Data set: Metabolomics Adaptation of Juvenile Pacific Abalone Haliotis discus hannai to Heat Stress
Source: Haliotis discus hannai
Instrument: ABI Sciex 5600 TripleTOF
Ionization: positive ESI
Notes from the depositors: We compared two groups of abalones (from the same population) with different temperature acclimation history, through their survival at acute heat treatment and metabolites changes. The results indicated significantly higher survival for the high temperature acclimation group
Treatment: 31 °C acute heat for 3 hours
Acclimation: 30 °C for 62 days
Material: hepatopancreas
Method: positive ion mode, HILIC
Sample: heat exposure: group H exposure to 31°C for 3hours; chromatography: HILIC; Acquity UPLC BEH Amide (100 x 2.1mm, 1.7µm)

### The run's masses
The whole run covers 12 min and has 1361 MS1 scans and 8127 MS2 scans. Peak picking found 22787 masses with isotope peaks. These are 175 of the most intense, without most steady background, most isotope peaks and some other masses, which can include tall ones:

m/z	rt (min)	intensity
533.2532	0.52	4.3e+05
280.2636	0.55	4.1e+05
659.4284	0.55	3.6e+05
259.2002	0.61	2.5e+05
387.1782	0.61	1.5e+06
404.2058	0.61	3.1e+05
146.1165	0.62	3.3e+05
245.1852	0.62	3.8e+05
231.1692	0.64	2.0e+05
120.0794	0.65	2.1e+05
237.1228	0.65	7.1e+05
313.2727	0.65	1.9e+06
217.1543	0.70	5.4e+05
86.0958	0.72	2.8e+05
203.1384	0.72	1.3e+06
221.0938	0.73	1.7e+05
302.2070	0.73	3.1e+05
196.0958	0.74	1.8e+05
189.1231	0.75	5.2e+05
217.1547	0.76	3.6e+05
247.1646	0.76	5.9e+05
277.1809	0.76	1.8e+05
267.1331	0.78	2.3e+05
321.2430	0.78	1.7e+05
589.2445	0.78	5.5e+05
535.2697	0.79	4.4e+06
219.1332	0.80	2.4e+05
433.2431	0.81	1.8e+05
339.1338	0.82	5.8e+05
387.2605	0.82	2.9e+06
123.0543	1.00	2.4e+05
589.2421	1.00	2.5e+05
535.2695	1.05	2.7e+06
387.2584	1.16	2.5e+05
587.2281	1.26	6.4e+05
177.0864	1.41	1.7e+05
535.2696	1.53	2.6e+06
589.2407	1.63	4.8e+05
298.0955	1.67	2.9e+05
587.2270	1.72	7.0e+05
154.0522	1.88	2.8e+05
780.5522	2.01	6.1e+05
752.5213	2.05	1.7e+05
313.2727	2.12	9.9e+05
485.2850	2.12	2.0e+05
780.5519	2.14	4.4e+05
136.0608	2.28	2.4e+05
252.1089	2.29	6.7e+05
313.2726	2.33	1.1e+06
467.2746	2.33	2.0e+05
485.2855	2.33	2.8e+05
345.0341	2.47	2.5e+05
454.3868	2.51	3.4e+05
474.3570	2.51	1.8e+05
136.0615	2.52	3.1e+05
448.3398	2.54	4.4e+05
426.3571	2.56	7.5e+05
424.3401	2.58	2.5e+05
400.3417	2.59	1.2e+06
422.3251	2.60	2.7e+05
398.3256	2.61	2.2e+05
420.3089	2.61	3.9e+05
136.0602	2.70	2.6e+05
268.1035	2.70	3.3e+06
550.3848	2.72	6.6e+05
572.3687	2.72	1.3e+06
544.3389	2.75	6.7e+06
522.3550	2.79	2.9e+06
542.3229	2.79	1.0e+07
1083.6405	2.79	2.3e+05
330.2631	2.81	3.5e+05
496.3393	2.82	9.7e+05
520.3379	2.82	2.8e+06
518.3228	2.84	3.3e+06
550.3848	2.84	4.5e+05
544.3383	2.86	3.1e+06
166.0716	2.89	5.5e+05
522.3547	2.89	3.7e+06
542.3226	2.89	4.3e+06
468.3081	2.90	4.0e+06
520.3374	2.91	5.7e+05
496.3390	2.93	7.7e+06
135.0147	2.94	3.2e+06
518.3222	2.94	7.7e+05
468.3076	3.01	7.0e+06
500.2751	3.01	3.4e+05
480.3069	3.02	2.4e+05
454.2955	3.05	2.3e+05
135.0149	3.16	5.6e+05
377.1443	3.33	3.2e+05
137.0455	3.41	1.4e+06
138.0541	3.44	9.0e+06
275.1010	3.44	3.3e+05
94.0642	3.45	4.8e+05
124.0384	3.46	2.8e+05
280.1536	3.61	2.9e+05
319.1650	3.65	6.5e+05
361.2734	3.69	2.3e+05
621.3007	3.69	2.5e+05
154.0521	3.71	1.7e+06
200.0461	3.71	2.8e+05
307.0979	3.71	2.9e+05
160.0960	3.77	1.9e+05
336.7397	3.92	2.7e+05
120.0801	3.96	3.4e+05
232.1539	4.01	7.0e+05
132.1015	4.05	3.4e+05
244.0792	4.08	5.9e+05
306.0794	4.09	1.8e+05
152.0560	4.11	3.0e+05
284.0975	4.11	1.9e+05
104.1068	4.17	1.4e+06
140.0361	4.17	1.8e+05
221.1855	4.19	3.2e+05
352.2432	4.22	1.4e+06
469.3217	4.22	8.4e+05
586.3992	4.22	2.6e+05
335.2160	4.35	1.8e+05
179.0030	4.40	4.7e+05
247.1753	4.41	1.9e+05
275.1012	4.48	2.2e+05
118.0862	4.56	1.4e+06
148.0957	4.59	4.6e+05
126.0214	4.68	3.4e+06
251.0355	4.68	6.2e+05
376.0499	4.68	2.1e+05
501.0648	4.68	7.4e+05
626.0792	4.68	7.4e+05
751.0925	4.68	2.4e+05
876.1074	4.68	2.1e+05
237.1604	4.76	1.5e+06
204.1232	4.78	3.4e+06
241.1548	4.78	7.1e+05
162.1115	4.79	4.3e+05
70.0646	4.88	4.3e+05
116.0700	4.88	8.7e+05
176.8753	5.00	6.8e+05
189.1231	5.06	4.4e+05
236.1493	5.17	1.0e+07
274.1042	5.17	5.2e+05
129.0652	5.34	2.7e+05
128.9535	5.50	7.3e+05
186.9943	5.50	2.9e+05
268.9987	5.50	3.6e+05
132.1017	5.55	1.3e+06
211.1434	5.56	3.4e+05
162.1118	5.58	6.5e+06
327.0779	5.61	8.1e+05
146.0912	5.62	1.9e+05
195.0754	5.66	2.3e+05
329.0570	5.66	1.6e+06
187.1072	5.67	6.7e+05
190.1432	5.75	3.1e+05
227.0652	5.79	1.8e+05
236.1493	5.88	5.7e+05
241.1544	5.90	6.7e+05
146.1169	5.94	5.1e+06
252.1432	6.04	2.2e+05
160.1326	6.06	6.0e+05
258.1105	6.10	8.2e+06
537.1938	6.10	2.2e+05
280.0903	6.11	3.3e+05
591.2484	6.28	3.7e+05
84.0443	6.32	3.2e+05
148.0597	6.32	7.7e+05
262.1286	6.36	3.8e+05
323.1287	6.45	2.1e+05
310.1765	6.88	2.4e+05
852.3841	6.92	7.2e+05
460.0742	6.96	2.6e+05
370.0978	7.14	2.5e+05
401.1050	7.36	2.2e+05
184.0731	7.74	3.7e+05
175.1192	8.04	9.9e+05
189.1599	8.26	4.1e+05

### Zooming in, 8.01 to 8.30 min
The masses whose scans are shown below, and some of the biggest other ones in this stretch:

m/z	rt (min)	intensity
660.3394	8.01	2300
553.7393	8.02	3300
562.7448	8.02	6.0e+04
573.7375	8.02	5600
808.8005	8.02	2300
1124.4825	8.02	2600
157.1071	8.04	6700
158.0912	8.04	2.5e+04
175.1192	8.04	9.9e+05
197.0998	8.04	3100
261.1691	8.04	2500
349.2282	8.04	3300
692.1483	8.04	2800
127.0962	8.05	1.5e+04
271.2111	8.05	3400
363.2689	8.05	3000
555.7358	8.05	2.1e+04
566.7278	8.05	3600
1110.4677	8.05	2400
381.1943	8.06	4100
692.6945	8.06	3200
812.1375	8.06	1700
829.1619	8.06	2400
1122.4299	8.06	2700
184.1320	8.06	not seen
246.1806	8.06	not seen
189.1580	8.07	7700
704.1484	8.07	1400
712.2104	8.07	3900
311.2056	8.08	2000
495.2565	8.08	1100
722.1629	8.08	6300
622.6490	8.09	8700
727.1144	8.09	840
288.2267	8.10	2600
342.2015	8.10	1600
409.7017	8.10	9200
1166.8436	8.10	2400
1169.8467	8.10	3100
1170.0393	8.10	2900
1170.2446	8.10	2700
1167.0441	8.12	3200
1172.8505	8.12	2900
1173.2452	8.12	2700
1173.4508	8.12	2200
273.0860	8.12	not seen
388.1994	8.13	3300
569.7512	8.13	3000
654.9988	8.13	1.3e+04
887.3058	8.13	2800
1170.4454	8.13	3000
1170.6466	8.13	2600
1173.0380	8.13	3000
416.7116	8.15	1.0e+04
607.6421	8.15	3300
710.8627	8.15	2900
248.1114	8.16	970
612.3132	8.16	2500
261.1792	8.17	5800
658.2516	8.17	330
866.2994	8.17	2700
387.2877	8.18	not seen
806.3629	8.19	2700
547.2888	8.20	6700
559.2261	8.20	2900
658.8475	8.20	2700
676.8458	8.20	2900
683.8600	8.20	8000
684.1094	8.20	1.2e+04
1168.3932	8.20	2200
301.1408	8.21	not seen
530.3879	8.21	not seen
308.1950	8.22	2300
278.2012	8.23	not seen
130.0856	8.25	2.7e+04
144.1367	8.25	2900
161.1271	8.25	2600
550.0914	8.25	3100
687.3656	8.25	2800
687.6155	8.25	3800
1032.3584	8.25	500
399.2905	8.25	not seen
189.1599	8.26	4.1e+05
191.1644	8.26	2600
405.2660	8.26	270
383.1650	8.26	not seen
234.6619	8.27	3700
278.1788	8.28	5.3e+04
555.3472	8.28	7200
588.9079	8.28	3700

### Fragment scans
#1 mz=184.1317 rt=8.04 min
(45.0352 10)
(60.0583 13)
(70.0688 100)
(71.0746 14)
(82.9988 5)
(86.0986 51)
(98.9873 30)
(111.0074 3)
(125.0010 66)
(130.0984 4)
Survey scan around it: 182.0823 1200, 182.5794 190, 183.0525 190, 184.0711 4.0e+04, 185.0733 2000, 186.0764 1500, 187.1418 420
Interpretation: Ion formula probably C10H18NO2+. A better scan would help confirm this. Much of the strong signal is not assigned to this ion.

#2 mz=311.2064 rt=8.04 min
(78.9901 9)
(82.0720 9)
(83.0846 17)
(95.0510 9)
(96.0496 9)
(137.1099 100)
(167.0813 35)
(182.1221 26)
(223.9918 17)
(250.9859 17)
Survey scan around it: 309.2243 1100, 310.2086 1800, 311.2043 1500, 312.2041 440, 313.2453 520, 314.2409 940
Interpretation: Fragments with one fitting formula: 95.0510 C6H7O+, 83.0846 C6H11+. Formula candidates: C15H27N4O3+ 0.10. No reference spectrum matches.

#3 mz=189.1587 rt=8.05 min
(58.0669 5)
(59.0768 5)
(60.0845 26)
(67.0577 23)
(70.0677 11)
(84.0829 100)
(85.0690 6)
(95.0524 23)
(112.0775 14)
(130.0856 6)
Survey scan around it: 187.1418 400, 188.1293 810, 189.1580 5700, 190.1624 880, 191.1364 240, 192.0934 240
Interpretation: Ion formula probably C9H21N2O2+. The call may need more than this one scan.
Annotated peaks:
58.0669 = C3H8N+
84.0829 = C5H10N+
112.0775 = C6H10NO+

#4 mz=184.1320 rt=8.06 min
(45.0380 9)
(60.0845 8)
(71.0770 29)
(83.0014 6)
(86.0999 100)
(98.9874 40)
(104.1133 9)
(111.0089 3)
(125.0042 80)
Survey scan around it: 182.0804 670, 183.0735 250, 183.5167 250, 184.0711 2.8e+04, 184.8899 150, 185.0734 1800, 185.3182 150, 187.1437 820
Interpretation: Likely formula C10H18NO2 ([M]+, ion C10H18NO2+). Much of the strong signal is not assigned to this ion.

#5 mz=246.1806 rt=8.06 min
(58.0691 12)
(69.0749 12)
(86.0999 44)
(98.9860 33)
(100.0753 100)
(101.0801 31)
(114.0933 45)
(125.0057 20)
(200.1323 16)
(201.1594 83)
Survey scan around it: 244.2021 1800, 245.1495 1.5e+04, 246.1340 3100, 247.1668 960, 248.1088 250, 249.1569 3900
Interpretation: Formula candidates: C11H24N3O3+ 0.11. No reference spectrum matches.

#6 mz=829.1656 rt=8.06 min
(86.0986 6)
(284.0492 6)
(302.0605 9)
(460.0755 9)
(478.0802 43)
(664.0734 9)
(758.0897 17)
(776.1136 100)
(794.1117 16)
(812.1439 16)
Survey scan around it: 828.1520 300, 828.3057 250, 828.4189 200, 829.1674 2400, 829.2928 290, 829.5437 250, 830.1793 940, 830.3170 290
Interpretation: Neutral losses: NH3 to 812.1439. Fragments with one fitting formula: 86.0986 C5H12N+. Formula: undetermined. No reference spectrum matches.

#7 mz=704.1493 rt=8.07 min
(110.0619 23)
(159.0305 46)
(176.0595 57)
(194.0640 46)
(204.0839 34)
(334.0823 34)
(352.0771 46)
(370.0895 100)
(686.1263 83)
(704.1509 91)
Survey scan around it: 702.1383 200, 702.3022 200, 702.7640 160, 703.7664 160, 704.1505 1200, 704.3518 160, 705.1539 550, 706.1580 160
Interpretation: Ion formula probably C24H34NO23+. Another ion of the same compound would help confirm this.
Annotated peaks:
110.0619 = C6H8NO+
159.0305 = C6H7O5+
204.0839 = C15H10N+
334.0823 = C12H16NO10+
352.0771 = C8H18NO14+
704.1509 = precursor

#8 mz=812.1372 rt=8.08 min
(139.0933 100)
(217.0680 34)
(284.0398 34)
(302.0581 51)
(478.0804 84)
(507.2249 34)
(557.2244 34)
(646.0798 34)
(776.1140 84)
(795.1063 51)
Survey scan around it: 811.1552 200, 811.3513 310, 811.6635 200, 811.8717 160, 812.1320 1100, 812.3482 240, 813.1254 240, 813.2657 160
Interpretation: Formula: undetermined. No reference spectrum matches.

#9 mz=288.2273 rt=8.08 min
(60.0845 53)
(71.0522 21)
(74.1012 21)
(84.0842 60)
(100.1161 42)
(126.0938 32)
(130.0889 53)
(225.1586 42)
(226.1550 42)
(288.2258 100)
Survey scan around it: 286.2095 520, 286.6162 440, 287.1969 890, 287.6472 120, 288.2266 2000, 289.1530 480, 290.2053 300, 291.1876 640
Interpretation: Formula: undetermined. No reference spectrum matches.

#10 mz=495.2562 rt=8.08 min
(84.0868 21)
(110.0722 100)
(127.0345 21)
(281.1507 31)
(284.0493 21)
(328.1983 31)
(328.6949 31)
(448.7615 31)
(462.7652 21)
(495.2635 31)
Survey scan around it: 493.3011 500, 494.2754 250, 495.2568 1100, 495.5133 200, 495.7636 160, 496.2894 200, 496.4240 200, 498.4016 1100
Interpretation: Formula: undetermined. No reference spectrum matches.

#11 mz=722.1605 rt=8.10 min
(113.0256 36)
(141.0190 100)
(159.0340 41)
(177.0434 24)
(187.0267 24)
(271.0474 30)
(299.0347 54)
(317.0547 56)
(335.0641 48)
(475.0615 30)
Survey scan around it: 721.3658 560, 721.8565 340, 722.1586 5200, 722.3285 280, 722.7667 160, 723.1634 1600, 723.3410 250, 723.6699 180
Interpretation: Ion formula probably C24H36NO24+.
Annotated peaks:
113.0256 = C5H5O3+
141.0190 = C6H5O4+
187.0267 = C7H7O6+
271.0474 = C11H11O8+
317.0547 = C12H13O10+
335.0641 = C12H15O11+
475.0615 = C14H19O18+

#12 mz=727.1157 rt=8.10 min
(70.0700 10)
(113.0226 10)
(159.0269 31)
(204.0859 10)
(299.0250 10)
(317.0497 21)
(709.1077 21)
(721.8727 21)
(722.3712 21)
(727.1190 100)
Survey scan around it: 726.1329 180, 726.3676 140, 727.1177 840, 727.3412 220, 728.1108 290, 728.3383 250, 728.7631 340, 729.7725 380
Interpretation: Ion formula probably C24H32NaO24+. Another ion of the same compound would help confirm this.

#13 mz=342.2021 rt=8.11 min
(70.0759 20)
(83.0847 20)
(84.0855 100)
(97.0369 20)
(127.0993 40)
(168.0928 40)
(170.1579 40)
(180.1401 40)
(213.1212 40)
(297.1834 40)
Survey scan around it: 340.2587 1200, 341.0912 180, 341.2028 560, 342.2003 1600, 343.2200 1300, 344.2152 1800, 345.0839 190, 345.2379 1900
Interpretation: Neutral losses: CH3NO to 297.1834. Fragments with one fitting formula: 83.0847 C6H11+. Formula: undetermined. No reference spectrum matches.

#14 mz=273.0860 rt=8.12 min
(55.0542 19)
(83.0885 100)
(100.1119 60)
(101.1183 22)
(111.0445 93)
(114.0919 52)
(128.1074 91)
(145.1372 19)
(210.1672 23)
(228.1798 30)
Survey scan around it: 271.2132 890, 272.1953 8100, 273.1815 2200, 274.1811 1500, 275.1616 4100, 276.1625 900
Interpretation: Fragments with one fitting formula: 55.0542 C4H7+. Formula: undetermined. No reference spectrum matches.

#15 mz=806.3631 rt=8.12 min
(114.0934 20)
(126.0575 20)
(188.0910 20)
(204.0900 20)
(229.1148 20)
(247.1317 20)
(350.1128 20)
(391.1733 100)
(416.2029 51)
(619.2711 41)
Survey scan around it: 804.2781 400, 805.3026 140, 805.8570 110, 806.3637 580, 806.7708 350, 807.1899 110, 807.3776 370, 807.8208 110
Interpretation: Fragments with one fitting formula: 126.0575 C6H8NO2+, 114.0934 C6H12NO+. Formula: undetermined. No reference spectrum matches.

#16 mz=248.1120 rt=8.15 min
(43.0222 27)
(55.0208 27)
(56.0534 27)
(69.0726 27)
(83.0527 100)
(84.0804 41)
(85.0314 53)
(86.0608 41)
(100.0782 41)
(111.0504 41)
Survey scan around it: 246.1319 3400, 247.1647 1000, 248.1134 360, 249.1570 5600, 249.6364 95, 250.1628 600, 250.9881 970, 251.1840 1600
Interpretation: Ion formula probably C10H18NO6+. Much of the strong signal is not assigned to this ion.

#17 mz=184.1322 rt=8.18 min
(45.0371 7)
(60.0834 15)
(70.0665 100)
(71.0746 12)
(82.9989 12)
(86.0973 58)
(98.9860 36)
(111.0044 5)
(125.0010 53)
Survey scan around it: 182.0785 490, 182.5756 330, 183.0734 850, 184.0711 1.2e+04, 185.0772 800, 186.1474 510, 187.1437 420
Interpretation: Likely formula C10H18NO2 ([M]+, ion C10H18NO2+). A better scan would help confirm this.
Ranked candidates for C10H18NO2 [M]+:
C#CCCC(=O)OCC[N+](C)(C)C (in silico): 18%
none of these: 82%
Annotated peaks:
70.0665 = C4H8N+
86.0973 = C5H12N+ loss of C5H6O2

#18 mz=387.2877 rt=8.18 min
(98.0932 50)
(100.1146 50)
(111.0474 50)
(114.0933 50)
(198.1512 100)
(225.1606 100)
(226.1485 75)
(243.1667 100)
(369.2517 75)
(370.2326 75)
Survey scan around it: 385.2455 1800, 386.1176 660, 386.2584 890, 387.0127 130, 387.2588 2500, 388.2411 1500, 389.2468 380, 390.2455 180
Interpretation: Fragments with one fitting formula: 114.0933 C6H12NO+. Formula: undetermined. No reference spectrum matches.

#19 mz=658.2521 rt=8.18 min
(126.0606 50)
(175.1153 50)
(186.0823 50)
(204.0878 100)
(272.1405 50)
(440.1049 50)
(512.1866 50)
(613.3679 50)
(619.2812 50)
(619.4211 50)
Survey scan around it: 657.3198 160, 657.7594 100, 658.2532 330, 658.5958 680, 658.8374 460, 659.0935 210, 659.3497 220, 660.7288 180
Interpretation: Ion formula probably C26H44NO18+. Much of the strong signal is not assigned to this ion. The spectrum may be mixed.

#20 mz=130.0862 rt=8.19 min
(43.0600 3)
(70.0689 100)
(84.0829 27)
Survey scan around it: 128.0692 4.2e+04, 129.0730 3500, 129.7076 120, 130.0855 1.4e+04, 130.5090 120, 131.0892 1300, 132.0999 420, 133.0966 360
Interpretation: Ion formula probably C6H12NO2+. The call may need more than this one scan. Much of the strong signal is not assigned to this ion.

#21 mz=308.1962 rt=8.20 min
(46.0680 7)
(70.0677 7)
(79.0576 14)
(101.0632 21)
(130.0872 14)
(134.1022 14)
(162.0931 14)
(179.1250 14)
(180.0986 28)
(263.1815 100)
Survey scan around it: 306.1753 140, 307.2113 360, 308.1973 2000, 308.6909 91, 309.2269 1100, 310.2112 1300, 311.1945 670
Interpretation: Formula: undetermined. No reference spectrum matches.

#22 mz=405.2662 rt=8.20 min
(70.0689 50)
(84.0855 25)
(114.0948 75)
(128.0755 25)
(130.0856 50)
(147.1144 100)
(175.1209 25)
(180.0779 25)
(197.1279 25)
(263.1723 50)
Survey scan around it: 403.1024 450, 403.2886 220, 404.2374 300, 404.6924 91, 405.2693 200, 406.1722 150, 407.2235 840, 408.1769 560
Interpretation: Formula: undetermined. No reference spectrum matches.

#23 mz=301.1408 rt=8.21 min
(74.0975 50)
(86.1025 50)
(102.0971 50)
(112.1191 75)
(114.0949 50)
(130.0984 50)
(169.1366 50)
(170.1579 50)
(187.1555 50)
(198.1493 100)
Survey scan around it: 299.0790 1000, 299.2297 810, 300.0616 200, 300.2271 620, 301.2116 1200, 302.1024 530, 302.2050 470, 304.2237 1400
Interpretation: Fragments with one fitting formula: 169.1366 C9H17N2O+, 74.0975 C4H12N+. Formula: undetermined. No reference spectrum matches.

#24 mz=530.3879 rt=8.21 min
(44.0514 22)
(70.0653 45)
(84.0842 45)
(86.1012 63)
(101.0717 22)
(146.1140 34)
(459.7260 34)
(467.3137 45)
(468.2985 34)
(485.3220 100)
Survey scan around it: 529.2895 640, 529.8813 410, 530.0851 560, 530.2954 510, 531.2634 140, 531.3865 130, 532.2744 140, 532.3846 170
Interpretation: Fragments with one fitting formula: 101.0717 C4H9N2O+, 70.0653 C4H8N+, 44.0514 C2H6N+. Possible markers: 70.0653 (proline immonium). Formula: undetermined. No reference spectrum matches.

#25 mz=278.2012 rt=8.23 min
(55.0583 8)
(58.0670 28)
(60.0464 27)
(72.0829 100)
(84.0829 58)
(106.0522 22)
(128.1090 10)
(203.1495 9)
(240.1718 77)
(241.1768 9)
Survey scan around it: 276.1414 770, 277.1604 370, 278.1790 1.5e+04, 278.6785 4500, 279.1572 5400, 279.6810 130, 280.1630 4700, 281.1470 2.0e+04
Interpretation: Fragments with one fitting formula: 84.0829 C5H10N+, 72.0829 C4H10N+, 60.0464 C2H6NO+, 58.0670 C3H8N+. Possible markers: 84.0829 (lysine or pipecolate immonium). Formula: undetermined. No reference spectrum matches.

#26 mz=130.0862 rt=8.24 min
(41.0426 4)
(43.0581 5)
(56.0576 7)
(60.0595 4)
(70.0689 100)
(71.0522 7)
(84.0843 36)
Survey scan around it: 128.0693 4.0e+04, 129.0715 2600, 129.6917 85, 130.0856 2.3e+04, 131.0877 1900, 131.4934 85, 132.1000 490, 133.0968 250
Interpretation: Ion formula probably C6H12NO2+. The call may need more than this one scan. Much of the strong signal is not assigned to this ion.

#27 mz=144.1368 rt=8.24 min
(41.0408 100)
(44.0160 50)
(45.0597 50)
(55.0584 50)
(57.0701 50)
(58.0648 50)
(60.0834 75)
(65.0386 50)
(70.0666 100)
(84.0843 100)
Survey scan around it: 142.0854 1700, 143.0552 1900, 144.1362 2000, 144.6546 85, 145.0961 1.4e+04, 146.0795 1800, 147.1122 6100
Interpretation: Ion formula probably C8H18NO+. Much of the strong signal is not assigned to this ion.

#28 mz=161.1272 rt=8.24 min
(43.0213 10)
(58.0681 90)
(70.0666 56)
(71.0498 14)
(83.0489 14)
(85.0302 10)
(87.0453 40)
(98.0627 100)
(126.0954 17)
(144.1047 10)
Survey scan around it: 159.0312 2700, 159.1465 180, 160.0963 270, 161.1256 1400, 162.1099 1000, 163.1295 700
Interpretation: Ion formula C7H17N2O2+; adduct and structure open. Much of the strong signal is not assigned to this ion.

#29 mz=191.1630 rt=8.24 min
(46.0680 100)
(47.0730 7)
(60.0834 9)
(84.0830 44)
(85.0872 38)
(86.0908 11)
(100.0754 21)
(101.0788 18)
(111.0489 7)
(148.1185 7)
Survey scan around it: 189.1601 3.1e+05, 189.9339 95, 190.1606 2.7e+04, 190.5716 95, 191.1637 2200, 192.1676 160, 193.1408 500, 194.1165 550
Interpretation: Ion formula probably C10H23O3+. The call may need more than this one scan. Much of the strong signal is not assigned to this ion.

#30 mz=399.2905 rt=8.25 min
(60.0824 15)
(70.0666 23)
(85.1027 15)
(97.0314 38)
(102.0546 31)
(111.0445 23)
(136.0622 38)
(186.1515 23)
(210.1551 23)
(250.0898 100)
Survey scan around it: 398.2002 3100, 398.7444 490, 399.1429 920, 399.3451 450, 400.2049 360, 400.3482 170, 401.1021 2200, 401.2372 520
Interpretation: Fragments with one fitting formula: 102.0546 C4H8NO2+, 85.1027 C6H13+, 70.0666 C4H8N+, 60.0824 C3H10N+. Possible markers: 70.0666 (proline immonium). Formula: undetermined. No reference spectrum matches.

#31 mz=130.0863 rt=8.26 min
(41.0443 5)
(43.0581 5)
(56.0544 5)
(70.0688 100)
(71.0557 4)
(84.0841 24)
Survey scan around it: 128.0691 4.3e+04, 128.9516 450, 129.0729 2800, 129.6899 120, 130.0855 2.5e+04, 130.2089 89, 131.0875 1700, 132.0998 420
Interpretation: Ion formula probably C6H12NO2+. The call may need more than this one scan. Much of the strong signal is not assigned to this ion.

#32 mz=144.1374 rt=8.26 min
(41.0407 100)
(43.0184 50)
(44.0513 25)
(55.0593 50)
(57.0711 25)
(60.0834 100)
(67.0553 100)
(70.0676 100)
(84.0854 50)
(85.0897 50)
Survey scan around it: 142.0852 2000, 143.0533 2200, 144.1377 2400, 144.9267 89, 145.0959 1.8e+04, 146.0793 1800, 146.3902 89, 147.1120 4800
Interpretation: Ion formula C8H18NO+; adduct and structure open. Much of the strong signal is not assigned to this ion.

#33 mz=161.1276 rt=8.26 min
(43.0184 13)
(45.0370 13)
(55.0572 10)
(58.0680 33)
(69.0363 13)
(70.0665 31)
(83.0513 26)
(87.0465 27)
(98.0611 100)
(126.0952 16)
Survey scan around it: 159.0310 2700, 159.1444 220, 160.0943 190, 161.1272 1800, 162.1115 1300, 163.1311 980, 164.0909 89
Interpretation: Ion formula C7H17N2O2+; adduct and structure open.
Annotated peaks:
43.0184 = C2H3O+
70.0665 = C4H8N+ loss of C3H9NO2
83.0513 = C5H7O+
98.0611 = C5H8NO+

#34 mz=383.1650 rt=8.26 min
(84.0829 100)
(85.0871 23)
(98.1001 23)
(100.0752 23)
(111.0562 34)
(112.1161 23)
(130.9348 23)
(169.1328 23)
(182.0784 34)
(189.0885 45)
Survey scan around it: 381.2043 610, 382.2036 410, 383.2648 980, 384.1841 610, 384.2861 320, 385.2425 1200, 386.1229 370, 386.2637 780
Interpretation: Fragments with one fitting formula: 111.0562 C5H7N2O+, 84.0829 C5H10N+. Possible markers: 84.0829 (lysine or pipecolate immonium). Formula: undetermined. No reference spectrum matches.

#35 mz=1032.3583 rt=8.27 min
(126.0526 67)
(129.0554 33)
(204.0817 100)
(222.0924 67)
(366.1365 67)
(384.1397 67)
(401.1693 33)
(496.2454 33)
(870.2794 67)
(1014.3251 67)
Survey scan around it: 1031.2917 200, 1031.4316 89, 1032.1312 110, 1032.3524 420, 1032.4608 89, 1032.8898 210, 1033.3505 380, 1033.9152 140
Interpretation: Ion formula probably C38H66NO31+. The spectrum may be mixed.
Ranked candidates for C38H65NO31 [M+H]+:
CC(=O)NC1C(O)OC(COC2OC(CO)C(O)C(OC3OC(CO)C(O)C(O)C3O)C2OC2OC(CO)C(O)C(O)C2O)C(OC2OC(C(O)CO)C(O)C2OC2OC(CO)C(O)C(O)C2O)C1O: 5%
CC(=O)NC1C(O)OC(COC2OC(CO)C(O)C(OC3OC(CO)C(O)C(O)C3O)C2OC2OC(CO)C(O)C(O)C2O)C(OC2OC(C(O)CO)C(O)C2OC2OC(C(O)CO)C(O)C2O)C1O: 5%
CC(=O)NC1C(OC2C(O)C(CO)OC(OC3C(CO)OC(O)C(O)C3O)C2O)OC(CO)C(OC2(CO)OCC(O)C(O)C2O)C1OC1OC(CO)C(O)C(O)C1OC1(CO)OCC(O)C(O)C1O: 4%
CC(=O)NC1C(OC2C(OC3C(OC4C(O)C(O)OC(COC5OC(CO)C(O)C(O)C5O)C4O)OC(COC4OC(CO)C(O)C(O)C4O)C(O)C3O)OC(CO)C(O)C2O)OC(CO)C(O)C1O: 3%
CC(=O)NC1C(OC2C(O)C(CO)OC(OC3C(CO)OC(O)C(O)C3O)C2O)OC(CO)C(OC2OC(CO)C(O)C(O)C2O)C1OC1OC(CO)C(O)C(O)C1OC1OC(CO)C(O)C(O)C1O: 3%
none of these: 80%
Annotated peaks:
129.0554 = C6H9O3+
204.0817 = C15H10N+
222.0924 = C15H12NO+
366.1365 = C21H20NO5+
384.1397 = C28H18NO+
401.1693 = C15H29O12+
496.2454 = C21H38NO12+
870.2794 = C31H52NO27+

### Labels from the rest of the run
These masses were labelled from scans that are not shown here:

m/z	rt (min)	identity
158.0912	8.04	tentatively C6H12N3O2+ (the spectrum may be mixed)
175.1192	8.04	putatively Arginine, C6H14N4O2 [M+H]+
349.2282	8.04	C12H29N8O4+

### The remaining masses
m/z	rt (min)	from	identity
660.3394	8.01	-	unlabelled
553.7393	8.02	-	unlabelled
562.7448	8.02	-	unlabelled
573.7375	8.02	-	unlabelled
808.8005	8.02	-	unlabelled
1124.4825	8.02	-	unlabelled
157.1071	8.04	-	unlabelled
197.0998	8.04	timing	probably [M+Na]+ of the molecule that gives 175.1192 (putatively Arginine)
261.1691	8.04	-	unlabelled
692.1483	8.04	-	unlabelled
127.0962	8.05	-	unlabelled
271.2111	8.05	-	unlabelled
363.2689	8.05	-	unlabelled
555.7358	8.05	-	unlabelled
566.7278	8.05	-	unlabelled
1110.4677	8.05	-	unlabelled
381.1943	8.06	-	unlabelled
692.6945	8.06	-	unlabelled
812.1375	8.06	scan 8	unlabelled
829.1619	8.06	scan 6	unlabelled
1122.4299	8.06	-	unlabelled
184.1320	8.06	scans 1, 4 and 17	probably C10H18NO2 [M]+ (the spectrum may be mixed) (not in the survey scan, so doubtful)
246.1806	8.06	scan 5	unlabelled
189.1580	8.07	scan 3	tentatively C9H21N2O2+
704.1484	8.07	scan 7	tentatively C24H34NO23+
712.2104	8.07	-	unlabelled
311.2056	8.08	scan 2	unlabelled
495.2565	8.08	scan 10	unlabelled
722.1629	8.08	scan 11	tentatively C24H36NO24+
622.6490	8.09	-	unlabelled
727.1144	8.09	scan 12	tentatively C24H32NaO24+
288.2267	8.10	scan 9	unlabelled
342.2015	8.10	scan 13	unlabelled
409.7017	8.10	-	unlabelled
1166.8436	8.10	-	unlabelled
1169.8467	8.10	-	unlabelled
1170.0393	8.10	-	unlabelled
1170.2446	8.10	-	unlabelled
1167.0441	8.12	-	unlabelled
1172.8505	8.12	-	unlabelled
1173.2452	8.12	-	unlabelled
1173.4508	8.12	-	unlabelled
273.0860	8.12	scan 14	unlabelled
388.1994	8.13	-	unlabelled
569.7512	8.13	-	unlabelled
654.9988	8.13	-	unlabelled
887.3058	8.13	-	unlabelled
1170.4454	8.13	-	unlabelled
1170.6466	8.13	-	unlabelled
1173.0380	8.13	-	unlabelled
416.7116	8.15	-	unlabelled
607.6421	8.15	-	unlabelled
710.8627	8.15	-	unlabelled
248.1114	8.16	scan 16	tentatively C10H18NO6+ (the spectrum may be mixed)
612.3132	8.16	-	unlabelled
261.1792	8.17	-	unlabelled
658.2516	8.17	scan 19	tentatively C26H44NO18+ (the spectrum may be mixed)
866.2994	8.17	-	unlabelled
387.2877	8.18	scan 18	unlabelled
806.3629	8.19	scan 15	unlabelled
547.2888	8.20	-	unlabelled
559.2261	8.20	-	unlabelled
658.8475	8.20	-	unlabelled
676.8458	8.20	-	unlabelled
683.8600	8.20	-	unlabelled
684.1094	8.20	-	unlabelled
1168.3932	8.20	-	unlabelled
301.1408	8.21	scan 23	unlabelled
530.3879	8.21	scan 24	unlabelled
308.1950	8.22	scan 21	unlabelled
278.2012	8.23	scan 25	unlabelled
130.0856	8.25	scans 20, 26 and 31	tentatively C6H12NO2+ (the spectrum may be mixed)
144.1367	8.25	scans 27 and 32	tentatively C8H18NO+ (the spectrum may be mixed)
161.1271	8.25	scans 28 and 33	probably C7H17N2O2+ (the spectrum may be mixed)
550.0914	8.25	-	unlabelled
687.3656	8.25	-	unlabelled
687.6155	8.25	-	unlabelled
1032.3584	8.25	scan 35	tentatively C38H66NO31+ (the spectrum may be mixed)
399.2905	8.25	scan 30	unlabelled
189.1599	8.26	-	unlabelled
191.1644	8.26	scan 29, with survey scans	probably an isotope peak of 189.1599, and not the ion that its scan alone suggests
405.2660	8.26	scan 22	unlabelled
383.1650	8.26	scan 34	unlabelled
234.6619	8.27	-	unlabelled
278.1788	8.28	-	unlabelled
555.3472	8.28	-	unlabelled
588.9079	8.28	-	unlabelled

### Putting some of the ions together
- At 8.04 min, 2 masses probably come from one molecule, putatively Arginine (C6H14N4O2): 175.1192 [M+H]+ and 197.0998 [M+Na]+.